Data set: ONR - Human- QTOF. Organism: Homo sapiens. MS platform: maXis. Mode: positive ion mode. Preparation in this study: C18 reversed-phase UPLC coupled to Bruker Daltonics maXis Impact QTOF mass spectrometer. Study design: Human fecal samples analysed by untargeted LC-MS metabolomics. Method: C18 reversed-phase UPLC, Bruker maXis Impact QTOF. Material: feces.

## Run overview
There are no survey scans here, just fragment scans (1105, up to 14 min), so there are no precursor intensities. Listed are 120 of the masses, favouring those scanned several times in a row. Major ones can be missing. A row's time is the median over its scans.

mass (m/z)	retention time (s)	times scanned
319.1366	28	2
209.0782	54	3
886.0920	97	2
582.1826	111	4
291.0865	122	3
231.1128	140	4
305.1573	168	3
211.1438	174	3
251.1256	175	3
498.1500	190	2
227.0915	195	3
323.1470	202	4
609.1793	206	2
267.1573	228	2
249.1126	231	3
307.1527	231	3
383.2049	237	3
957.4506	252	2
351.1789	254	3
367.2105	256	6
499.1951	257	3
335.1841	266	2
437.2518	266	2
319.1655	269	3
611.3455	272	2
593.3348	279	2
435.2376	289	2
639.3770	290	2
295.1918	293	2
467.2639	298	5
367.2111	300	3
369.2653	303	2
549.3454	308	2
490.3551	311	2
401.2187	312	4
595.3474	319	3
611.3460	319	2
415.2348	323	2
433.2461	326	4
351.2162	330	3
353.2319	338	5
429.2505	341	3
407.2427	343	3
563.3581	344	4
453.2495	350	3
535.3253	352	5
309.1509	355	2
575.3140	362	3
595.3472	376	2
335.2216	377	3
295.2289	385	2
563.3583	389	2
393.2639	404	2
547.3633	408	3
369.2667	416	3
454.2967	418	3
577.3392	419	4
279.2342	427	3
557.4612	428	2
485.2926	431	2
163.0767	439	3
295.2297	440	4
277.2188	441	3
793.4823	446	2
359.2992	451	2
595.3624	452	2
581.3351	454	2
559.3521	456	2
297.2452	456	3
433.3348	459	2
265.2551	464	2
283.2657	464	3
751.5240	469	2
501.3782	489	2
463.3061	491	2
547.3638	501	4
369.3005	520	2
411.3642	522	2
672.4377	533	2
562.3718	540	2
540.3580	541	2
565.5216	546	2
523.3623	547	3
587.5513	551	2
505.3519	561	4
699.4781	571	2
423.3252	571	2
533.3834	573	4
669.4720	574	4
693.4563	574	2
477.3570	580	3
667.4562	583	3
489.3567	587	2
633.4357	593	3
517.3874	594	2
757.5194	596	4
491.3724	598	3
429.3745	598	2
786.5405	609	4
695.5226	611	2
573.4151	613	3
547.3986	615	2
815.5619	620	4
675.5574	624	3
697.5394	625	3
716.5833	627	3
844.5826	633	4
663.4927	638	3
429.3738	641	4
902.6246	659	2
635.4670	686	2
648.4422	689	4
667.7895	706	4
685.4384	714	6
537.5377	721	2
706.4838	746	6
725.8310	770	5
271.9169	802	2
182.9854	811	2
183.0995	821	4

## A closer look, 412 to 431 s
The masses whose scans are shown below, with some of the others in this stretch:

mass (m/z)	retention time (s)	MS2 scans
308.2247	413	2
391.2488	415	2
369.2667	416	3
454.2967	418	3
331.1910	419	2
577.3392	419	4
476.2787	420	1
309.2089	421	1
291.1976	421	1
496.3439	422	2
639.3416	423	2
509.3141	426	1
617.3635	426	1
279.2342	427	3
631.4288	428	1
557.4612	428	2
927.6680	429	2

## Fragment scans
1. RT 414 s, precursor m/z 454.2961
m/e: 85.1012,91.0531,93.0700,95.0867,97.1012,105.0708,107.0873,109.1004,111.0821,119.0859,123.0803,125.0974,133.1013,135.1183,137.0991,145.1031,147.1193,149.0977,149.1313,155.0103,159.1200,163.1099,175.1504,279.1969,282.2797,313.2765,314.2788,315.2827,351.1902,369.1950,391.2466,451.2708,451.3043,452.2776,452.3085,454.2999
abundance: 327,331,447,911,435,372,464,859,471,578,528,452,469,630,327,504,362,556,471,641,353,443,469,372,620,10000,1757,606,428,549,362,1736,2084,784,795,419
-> [M+H]+ of LPE 16:0, C21H44NO7P (rule-based lipid annotation). Branching and the place of the chain on the backbone are not determined.
Annotated peaks: 454.2999 = precursor; 313.2765 = C19H37O3+; 282.2797 = C18H36NO+; 175.1504 = C13H19+; 155.0103 = C3H8O5P+; 149.1313 = C11H17+; 149.0977 = C10H13O+; 145.1031 = C11H13+; 135.1183 = C10H15+; 133.1013 = C10H13+; 125.0974 = C8H13O+; 123.0803 = C8H11O+; 119.0859 = C9H11+; 111.0821 = C7H11O+; 109.1004 = C8H13+; 107.0873 = C8H11+; 97.1012 = C7H13+; 95.0867 = C7H11+; 93.0700 = C7H9+

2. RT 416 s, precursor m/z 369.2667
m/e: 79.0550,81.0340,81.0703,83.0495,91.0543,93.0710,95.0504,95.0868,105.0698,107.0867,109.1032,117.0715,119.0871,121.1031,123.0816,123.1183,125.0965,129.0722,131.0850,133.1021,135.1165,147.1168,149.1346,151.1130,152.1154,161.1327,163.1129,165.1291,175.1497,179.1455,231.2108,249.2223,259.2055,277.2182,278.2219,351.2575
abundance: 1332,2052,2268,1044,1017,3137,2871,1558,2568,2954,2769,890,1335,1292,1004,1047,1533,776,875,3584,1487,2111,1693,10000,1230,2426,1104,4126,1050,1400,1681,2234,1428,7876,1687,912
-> A weak lead: MG 18:3;O, C21H36O5, [M+H]+. A better scan would help confirm this.
Annotated peaks: 351.2575 = C21H35O4+ loss of H2O; 277.2182 = C18H29O2+ loss of C3H8O3; 259.2055 = C18H27O+; 249.2223 = C17H29O+; 231.2108 = C17H27+; 179.1455 = C12H19O+; 175.1497 = C13H19+; 165.1291 = C11H17O+; 163.1129 = C11H15O+; 161.1327 = C12H17+; 151.1130 = C10H15O+; 149.1346 = C11H17+; 147.1168 = C11H15+; 135.1165 = C10H15+; 133.1021 = C10H13+; 131.0850 = C10H11+; 129.0722 = C10H9+; 125.0965 = C8H13O+; 123.1183 = C9H15+; 123.0816 = C8H11O+; 121.1031 = C9H13+; 119.0871 = C9H11+; 117.0715 = C9H9+; 109.1032 = C8H13+; 107.0867 = C8H11+; 105.0698 = C8H9+; 95.0868 = C7H11+; 95.0504 = C6H7O+; 93.0710 = C7H9+; 91.0543 = C7H7+; 83.0495 = C5H7O+; 81.0703 = C6H9+; 81.0340 = C5H5O+; 79.0550 = C6H7+

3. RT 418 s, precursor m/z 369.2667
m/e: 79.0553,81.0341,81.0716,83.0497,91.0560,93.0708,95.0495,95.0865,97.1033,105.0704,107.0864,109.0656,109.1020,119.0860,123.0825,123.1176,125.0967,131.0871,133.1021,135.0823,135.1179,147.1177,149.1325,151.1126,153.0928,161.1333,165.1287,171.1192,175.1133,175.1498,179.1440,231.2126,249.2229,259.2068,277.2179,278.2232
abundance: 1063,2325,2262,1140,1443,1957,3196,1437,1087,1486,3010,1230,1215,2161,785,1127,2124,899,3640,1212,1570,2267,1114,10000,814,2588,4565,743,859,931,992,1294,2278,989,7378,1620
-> Probably MG 18:3;O, C21H36O5, as [M+H]+.
Annotated peaks: 277.2179 = C18H29O2+ loss of C3H8O3; 259.2068 = C18H27O+; 249.2229 = C17H29O+; 231.2126 = C17H27+; 179.1440 = C12H19O+; 175.1498 = C13H19+; 175.1133 = C12H15O+; 171.1192 = C13H15+; 165.1287 = C11H17O+; 161.1333 = C12H17+; 153.0928 = C9H13O2+; 151.1126 = C10H15O+; 149.1325 = C11H17+; 147.1177 = C11H15+; 135.1179 = C10H15+; 135.0823 = C9H11O+; 133.1021 = C10H13+; 131.0871 = C10H11+; 125.0967 = C8H13O+; 123.1176 = C9H15+; 123.0825 = C8H11O+; 119.0860 = C9H11+; 109.1020 = C8H13+; 109.0656 = C7H9O+; 107.0864 = C8H11+; 105.0704 = C8H9+; 97.1033 = C7H13+; 95.0865 = C7H11+; 95.0495 = C6H7O+; 93.0708 = C7H9+; 91.0560 = C7H7+; 83.0497 = C5H7O+; 81.0716 = C6H9+; 81.0341 = C5H5O+; 79.0553 = C6H7+

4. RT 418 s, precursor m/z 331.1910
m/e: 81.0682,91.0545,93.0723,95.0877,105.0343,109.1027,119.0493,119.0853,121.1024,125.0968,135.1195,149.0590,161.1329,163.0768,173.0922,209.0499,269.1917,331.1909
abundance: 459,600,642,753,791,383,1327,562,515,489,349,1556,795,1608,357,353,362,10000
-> Ion formula probably C20H27O4+.
Annotated peaks: 331.1909 = precursor; 269.1917 = C19H25O+ loss of CH2O3; 163.0768 = C10H11O2+; 161.1329 = C12H17+; 149.0590 = C9H9O2+; 125.0968 = C8H13O+; 121.1024 = C9H13+; 119.0853 = C9H11+; 119.0493 = C8H7O+; 109.1027 = C8H13+; 105.0343 = C7H5O+; 95.0877 = C7H11+; 91.0545 = C7H7+

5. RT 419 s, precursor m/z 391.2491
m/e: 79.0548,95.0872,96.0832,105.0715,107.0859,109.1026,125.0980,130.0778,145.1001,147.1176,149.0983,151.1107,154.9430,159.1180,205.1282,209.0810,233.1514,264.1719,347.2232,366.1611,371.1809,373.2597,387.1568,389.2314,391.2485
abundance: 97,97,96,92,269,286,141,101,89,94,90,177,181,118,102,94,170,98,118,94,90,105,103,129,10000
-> Appears at about the same time as scan 3, and the two masses fit one molecule, C21H36O5, as [M+H]+ there and [M+Na]+ here. So this ion is probably C21H36NaO5+.
Chance of each structure for C21H36O5 [M+Na]+: Carboprost, CCCCCC(C)(O)C=CC1C(O)CC(O)C1CC=CCCCC(=O)O, p=0.41; something else, p=0.59
Annotated peaks: 391.2485 = precursor; 233.1514 = C13H22NaO2+; 159.1180 = C12H15+; 149.0983 = C10H13O+; 147.1176 = C11H15+; 125.0980 = C8H13O+; 109.1026 = C8H13+; 107.0859 = C8H11+; 105.0715 = C8H9+; 95.0872 = C7H11+; 79.0548 = C6H7+

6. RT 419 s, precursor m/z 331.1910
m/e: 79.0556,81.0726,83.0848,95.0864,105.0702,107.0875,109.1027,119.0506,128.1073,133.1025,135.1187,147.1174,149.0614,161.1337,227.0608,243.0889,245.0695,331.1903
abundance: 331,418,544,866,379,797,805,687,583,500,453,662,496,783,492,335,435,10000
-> Ion formula probably C20H27O4+.
Annotated peaks: 331.1903 = precursor; 161.1337 = C12H17+; 149.0614 = C9H9O2+; 147.1174 = C11H15+; 135.1187 = C10H15+; 133.1025 = C10H13+; 119.0506 = C8H7O+; 109.1027 = C8H13+; 107.0875 = C8H11+; 105.0702 = C8H9+; 95.0864 = C7H11+; 83.0848 = C6H11+; 79.0556 = C6H7+

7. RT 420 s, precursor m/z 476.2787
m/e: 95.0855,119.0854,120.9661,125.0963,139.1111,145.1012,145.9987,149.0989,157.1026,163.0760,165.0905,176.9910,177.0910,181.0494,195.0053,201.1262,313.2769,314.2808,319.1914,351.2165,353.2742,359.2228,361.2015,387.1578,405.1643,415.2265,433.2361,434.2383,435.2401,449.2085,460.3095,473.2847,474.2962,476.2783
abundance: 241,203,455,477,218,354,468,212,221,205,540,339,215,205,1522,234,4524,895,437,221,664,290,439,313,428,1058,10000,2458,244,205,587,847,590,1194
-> Elutes with scan 1, and the two masses fit one molecule, C21H44NO7P, as [M+H]+ there and [M+Na]+ here. A weak lead: LPE 16:0, C21H44NO7P, [M+Na]+.
Annotated peaks: 476.2783 = precursor; 433.2361 = C19H39NaO7P+ loss of C2H5N; 415.2265 = C19H37NaO6P+ loss of C2H7NO; 319.1914 = C19H27O4+; 313.2769 = C19H37O3+; 145.9987 = C2H6NNaO3P+; 125.0963 = C8H13O+

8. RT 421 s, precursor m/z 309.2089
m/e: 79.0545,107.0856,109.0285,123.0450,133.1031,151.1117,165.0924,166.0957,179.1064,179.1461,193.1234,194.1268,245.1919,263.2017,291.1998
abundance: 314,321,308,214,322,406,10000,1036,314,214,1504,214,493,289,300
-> Ion formula probably C18H29O4+. A better scan would help confirm this.
Annotated peaks: 245.1919 = C17H25O+ loss of CH2O2 + H2O; 193.1234 = C12H17O2+; 165.0924 = C10H13O2+; 151.1117 = C10H15O+

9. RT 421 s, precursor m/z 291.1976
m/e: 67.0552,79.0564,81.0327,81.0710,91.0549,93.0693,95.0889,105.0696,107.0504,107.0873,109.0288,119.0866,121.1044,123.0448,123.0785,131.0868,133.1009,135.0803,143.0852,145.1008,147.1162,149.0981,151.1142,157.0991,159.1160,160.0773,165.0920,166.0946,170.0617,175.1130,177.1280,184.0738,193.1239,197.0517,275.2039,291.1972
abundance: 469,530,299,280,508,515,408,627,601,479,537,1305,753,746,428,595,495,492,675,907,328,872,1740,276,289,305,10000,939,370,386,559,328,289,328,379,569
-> Ion formula C18H27O3+; adduct and structure open.
Annotated peaks: 291.1972 = precursor; 177.1280 = C12H17O+; 165.0920 = C10H13O2+; 151.1142 = C10H15O+; 149.0981 = C10H13O+; 145.1008 = C11H13+; 143.0852 = C11H11+; 135.0803 = C9H11O+; 133.1009 = C10H13+; 131.0868 = C10H11+; 123.0448 = C7H7O2+; 119.0866 = C9H11+; 109.0288 = C6H5O2+; 107.0873 = C8H11+; 107.0504 = C7H7O+; 105.0696 = C8H9+; 93.0693 = C7H9+; 91.0549 = C7H7+; 79.0564 = C6H7+; 67.0552 = C5H7+

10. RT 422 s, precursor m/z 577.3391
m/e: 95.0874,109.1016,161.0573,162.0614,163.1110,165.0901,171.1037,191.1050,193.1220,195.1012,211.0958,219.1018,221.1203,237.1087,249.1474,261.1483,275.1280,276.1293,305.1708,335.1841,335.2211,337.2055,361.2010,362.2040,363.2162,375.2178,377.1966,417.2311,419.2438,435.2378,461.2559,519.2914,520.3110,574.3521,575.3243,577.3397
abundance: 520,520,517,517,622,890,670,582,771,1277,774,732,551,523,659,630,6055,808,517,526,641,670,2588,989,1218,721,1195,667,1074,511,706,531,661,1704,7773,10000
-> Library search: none. No formula scored well. Low-mass fragments fit 95.0874 C7H11+.

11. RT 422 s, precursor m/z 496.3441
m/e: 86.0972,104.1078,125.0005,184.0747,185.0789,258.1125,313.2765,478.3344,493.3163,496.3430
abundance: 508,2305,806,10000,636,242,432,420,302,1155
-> lysophosphatidylcholine; LPC 16:0; C24H50NO7P; [M+H]+.
Annotated peaks: 496.3430 = precursor; 478.3344 = C24H49NO6P+ loss of H2O; 313.2765 = C19H37O3+; 125.0005 = C2H6O4P+; 104.1078 = C5H14NO+; 86.0972 = C5H12N+

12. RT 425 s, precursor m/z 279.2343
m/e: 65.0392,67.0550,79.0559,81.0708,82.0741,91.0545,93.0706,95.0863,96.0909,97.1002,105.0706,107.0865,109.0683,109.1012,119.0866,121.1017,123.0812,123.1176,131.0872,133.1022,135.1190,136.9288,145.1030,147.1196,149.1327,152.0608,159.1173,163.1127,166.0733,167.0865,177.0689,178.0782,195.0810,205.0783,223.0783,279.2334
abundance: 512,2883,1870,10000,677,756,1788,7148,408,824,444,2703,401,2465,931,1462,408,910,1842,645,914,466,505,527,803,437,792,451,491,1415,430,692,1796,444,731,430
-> Ion formula C18H31O2+; adduct and structure open. Likely class: Fatty Acyls.
Annotated peaks: 279.2334 = precursor; 163.1127 = C11H15O+; 149.1327 = C11H17+; 145.1030 = C11H13+; 135.1190 = C10H15+; 133.1022 = C10H13+; 131.0872 = C10H11+; 123.1176 = C9H15+; 123.0812 = C8H11O+; 121.1017 = C9H13+; 119.0866 = C9H11+; 109.1012 = C8H13+; 107.0865 = C8H11+; 105.0706 = C8H9+; 97.1002 = C7H13+; 95.0863 = C7H11+; 93.0706 = C7H9+; 91.0545 = C7H7+; 81.0708 = C6H9+; 79.0559 = C6H7+; 67.0550 = C5H7+; 65.0392 = C5H5+

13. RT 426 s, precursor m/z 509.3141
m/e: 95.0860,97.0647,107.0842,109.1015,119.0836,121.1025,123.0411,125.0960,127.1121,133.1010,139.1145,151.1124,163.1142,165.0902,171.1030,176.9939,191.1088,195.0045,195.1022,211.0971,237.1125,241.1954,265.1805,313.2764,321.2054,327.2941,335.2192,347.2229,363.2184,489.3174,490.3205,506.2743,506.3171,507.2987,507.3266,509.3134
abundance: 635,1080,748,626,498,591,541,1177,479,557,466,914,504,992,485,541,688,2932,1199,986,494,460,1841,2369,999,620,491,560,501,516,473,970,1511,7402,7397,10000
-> Ion formula probably C26H46NaO8+. A better scan would help confirm this.

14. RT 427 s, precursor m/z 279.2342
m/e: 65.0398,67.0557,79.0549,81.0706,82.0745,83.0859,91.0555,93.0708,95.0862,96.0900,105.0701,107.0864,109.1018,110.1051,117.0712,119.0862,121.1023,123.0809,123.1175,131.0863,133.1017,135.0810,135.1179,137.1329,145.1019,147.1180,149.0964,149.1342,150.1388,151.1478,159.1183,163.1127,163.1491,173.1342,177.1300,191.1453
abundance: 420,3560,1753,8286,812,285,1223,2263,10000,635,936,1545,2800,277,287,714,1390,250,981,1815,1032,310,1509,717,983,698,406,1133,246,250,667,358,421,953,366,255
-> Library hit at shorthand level: FA 18:3 | C18H30O2 | [M+H]+. Class: fatty acid.
Annotated peaks: 191.1453 = C13H19O+ loss of C5H12O; 177.1300 = C12H17O+; 163.1491 = C12H19+; 163.1127 = C11H15O+; 151.1478 = C11H19+; 149.1342 = C11H17+; 149.0964 = C10H13O+; 147.1180 = C11H15+; 145.1019 = C11H13+; 137.1329 = C10H17+; 135.1179 = C10H15+; 133.1017 = C10H13+; 131.0863 = C10H11+; 123.1175 = C9H15+; 123.0809 = C8H11O+; 121.1023 = C9H13+; 119.0862 = C9H11+; 117.0712 = C9H9+; 109.1018 = C8H13+; 107.0864 = C8H11+; 105.0701 = C8H9+; 95.0862 = C7H11+; 93.0708 = C7H9+; 91.0555 = C7H7+; 83.0859 = C6H11+; 81.0706 = C6H9+; 79.0549 = C6H7+; 67.0557 = C5H7+

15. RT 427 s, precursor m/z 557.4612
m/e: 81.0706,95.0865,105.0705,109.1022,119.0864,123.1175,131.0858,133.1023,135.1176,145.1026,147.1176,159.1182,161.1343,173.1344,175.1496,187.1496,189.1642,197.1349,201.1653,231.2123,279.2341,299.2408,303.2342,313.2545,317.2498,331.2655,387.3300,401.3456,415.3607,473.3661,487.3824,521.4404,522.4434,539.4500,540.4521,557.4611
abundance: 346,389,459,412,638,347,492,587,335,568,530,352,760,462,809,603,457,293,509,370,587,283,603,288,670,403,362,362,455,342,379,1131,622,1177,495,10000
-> Elutes with scan 14, and the two masses fit one molecule, C18H30O2, as [M+H]+ there and [2M+H]+ here. The ion is then C36H61O4+.
Annotated peaks: 557.4611 = precursor; 539.4500 = C36H59O3+ loss of H2O; 521.4404 = C36H57O2+ loss of 2 H2O; 487.3824 = C31H51O4+ loss of C5H10; 473.3661 = C30H49O4+ loss of C6H12; 415.3607 = C28H47O2+; 401.3456 = C27H45O2+; 387.3300 = C26H43O2+; 331.2655 = C22H35O2+; 317.2498 = C21H33O2+; 313.2545 = C22H33O+; 303.2342 = C20H31O2+; 299.2408 = C21H31O+; 279.2341 = C18H31O2+; 231.2123 = C17H27+; 201.1653 = C15H21+; 197.1349 = C15H17+; 189.1642 = C14H21+; 187.1496 = C14H19+; 175.1496 = C13H19+; 173.1344 = C13H17+; 161.1343 = C12H17+; 159.1182 = C12H15+; 147.1176 = C11H15+; 145.1026 = C11H13+; 135.1176 = C10H15+; 133.1023 = C10H13+; 131.0858 = C10H11+; 123.1175 = C9H15+; 119.0864 = C9H11+; 109.1022 = C8H13+; 105.0705 = C8H9+; 95.0865 = C7H11+; 81.0706 = C6H9+

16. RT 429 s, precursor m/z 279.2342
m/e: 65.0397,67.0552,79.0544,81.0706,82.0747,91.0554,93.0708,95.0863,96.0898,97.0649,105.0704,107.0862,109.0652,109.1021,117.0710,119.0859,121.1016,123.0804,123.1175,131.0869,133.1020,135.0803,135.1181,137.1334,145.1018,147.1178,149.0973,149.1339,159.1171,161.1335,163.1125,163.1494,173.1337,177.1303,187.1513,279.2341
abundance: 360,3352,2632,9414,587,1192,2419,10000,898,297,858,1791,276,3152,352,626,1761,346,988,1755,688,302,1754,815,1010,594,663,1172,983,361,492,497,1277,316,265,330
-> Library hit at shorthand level: FA 18:3 | C18H30O2 | [M+H]+. Double-bond position and branching are not determined.
Annotated peaks: 279.2341 = precursor; 163.1494 = C12H19+; 163.1125 = C11H15O+; 161.1335 = C12H17+; 149.1339 = C11H17+; 149.0973 = C10H13O+; 147.1178 = C11H15+; 145.1018 = C11H13+; 137.1334 = C10H17+; 135.1181 = C10H15+; 133.1020 = C10H13+; 131.0869 = C10H11+; 123.1175 = C9H15+; 123.0804 = C8H11O+; 121.1016 = C9H13+; 119.0859 = C9H11+; 117.0710 = C9H9+; 109.1021 = C8H13+; 109.0652 = C7H9O+; 107.0862 = C8H11+; 105.0704 = C8H9+; 97.0649 = C6H9O+; 95.0863 = C7H11+; 93.0708 = C7H9+; 91.0554 = C7H7+; 81.0706 = C6H9+; 79.0544 = C6H7+; 67.0552 = C5H7+

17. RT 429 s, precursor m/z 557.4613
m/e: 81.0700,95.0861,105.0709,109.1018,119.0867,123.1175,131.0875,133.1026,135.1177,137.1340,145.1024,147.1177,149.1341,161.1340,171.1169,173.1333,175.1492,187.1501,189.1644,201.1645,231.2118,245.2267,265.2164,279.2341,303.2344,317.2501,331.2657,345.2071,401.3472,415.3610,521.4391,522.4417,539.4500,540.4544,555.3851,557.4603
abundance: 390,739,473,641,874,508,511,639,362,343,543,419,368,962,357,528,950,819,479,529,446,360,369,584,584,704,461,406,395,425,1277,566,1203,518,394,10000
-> Comes out with scan 14, and together they fit one molecule, C18H30O2, as [M+H]+ there and [2M+H]+ here. That would make the ion C36H61O4+.
Annotated peaks: 557.4603 = precursor; 539.4500 = C36H59O3+ loss of H2O; 521.4391 = C36H57O2+ loss of 2 H2O; 415.3610 = C28H47O2+; 401.3472 = C27H45O2+; 345.2071 = C21H29O4+; 331.2657 = C22H35O2+; 317.2501 = C21H33O2+; 303.2344 = C20H31O2+; 279.2341 = C18H31O2+; 265.2164 = C17H29O2+; 245.2267 = C18H29+; 231.2118 = C17H27+; 201.1645 = C15H21+; 189.1644 = C14H21+; 187.1501 = C14H19+; 175.1492 = C13H19+; 173.1333 = C13H17+; 171.1169 = C13H15+; 161.1340 = C12H17+; 149.1341 = C11H17+; 147.1177 = C11H15+; 145.1024 = C11H13+; 137.1340 = C10H17+; 135.1177 = C10H15+; 133.1026 = C10H13+; 131.0875 = C10H11+; 123.1175 = C9H15+; 119.0867 = C9H11+; 109.1018 = C8H13+; 105.0709 = C8H9+; 95.0861 = C7H11+; 81.0700 = C6H9+

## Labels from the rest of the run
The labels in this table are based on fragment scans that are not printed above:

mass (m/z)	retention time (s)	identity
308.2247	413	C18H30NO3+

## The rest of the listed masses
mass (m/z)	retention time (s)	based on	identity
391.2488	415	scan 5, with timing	probably [M+Na]+ of the molecule that gives 369.2667 (likely MG 18:3;O)
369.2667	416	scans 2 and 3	likely MG 18:3;O, C21H36O5 [M+H]+
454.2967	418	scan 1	LPE 16:0, C21H44NO7P [M+H]+
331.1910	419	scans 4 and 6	tentatively C20H27O4+
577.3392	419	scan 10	unknown
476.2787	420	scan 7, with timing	probably [M+Na]+ of the molecule that gives 454.2967 (LPE 16:0)
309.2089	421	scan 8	tentatively C18H29O4+
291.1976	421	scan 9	C18H27O3+
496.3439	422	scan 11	LPC 16:0, C24H50NO7P [M+H]+
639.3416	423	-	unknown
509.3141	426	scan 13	tentatively C26H46NaO8+
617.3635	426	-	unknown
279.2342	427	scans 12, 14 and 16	putatively FA 18:3, C18H30O2 [M+H]+
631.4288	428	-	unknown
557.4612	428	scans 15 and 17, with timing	probably [2M+H]+ of the molecule that gives 279.2342 (putatively FA 18:3)
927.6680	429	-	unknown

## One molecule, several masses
- At 416 s, 2 masses probably come from one molecule, likely MG 18:3;O (C21H36O5): 369.2667 [M+H]+ and 391.2488 [M+Na]+.
- At 418 s, 2 masses probably come from one molecule, LPE 16:0 (C21H44NO7P): 454.2967 [M+H]+ and 476.2787 [M+Na]+.
- At 427 s, 2 masses probably come from one molecule, putatively FA 18:3 (C18H30O2): 279.2342 [M+H]+ and 557.4612 [2M+H]+.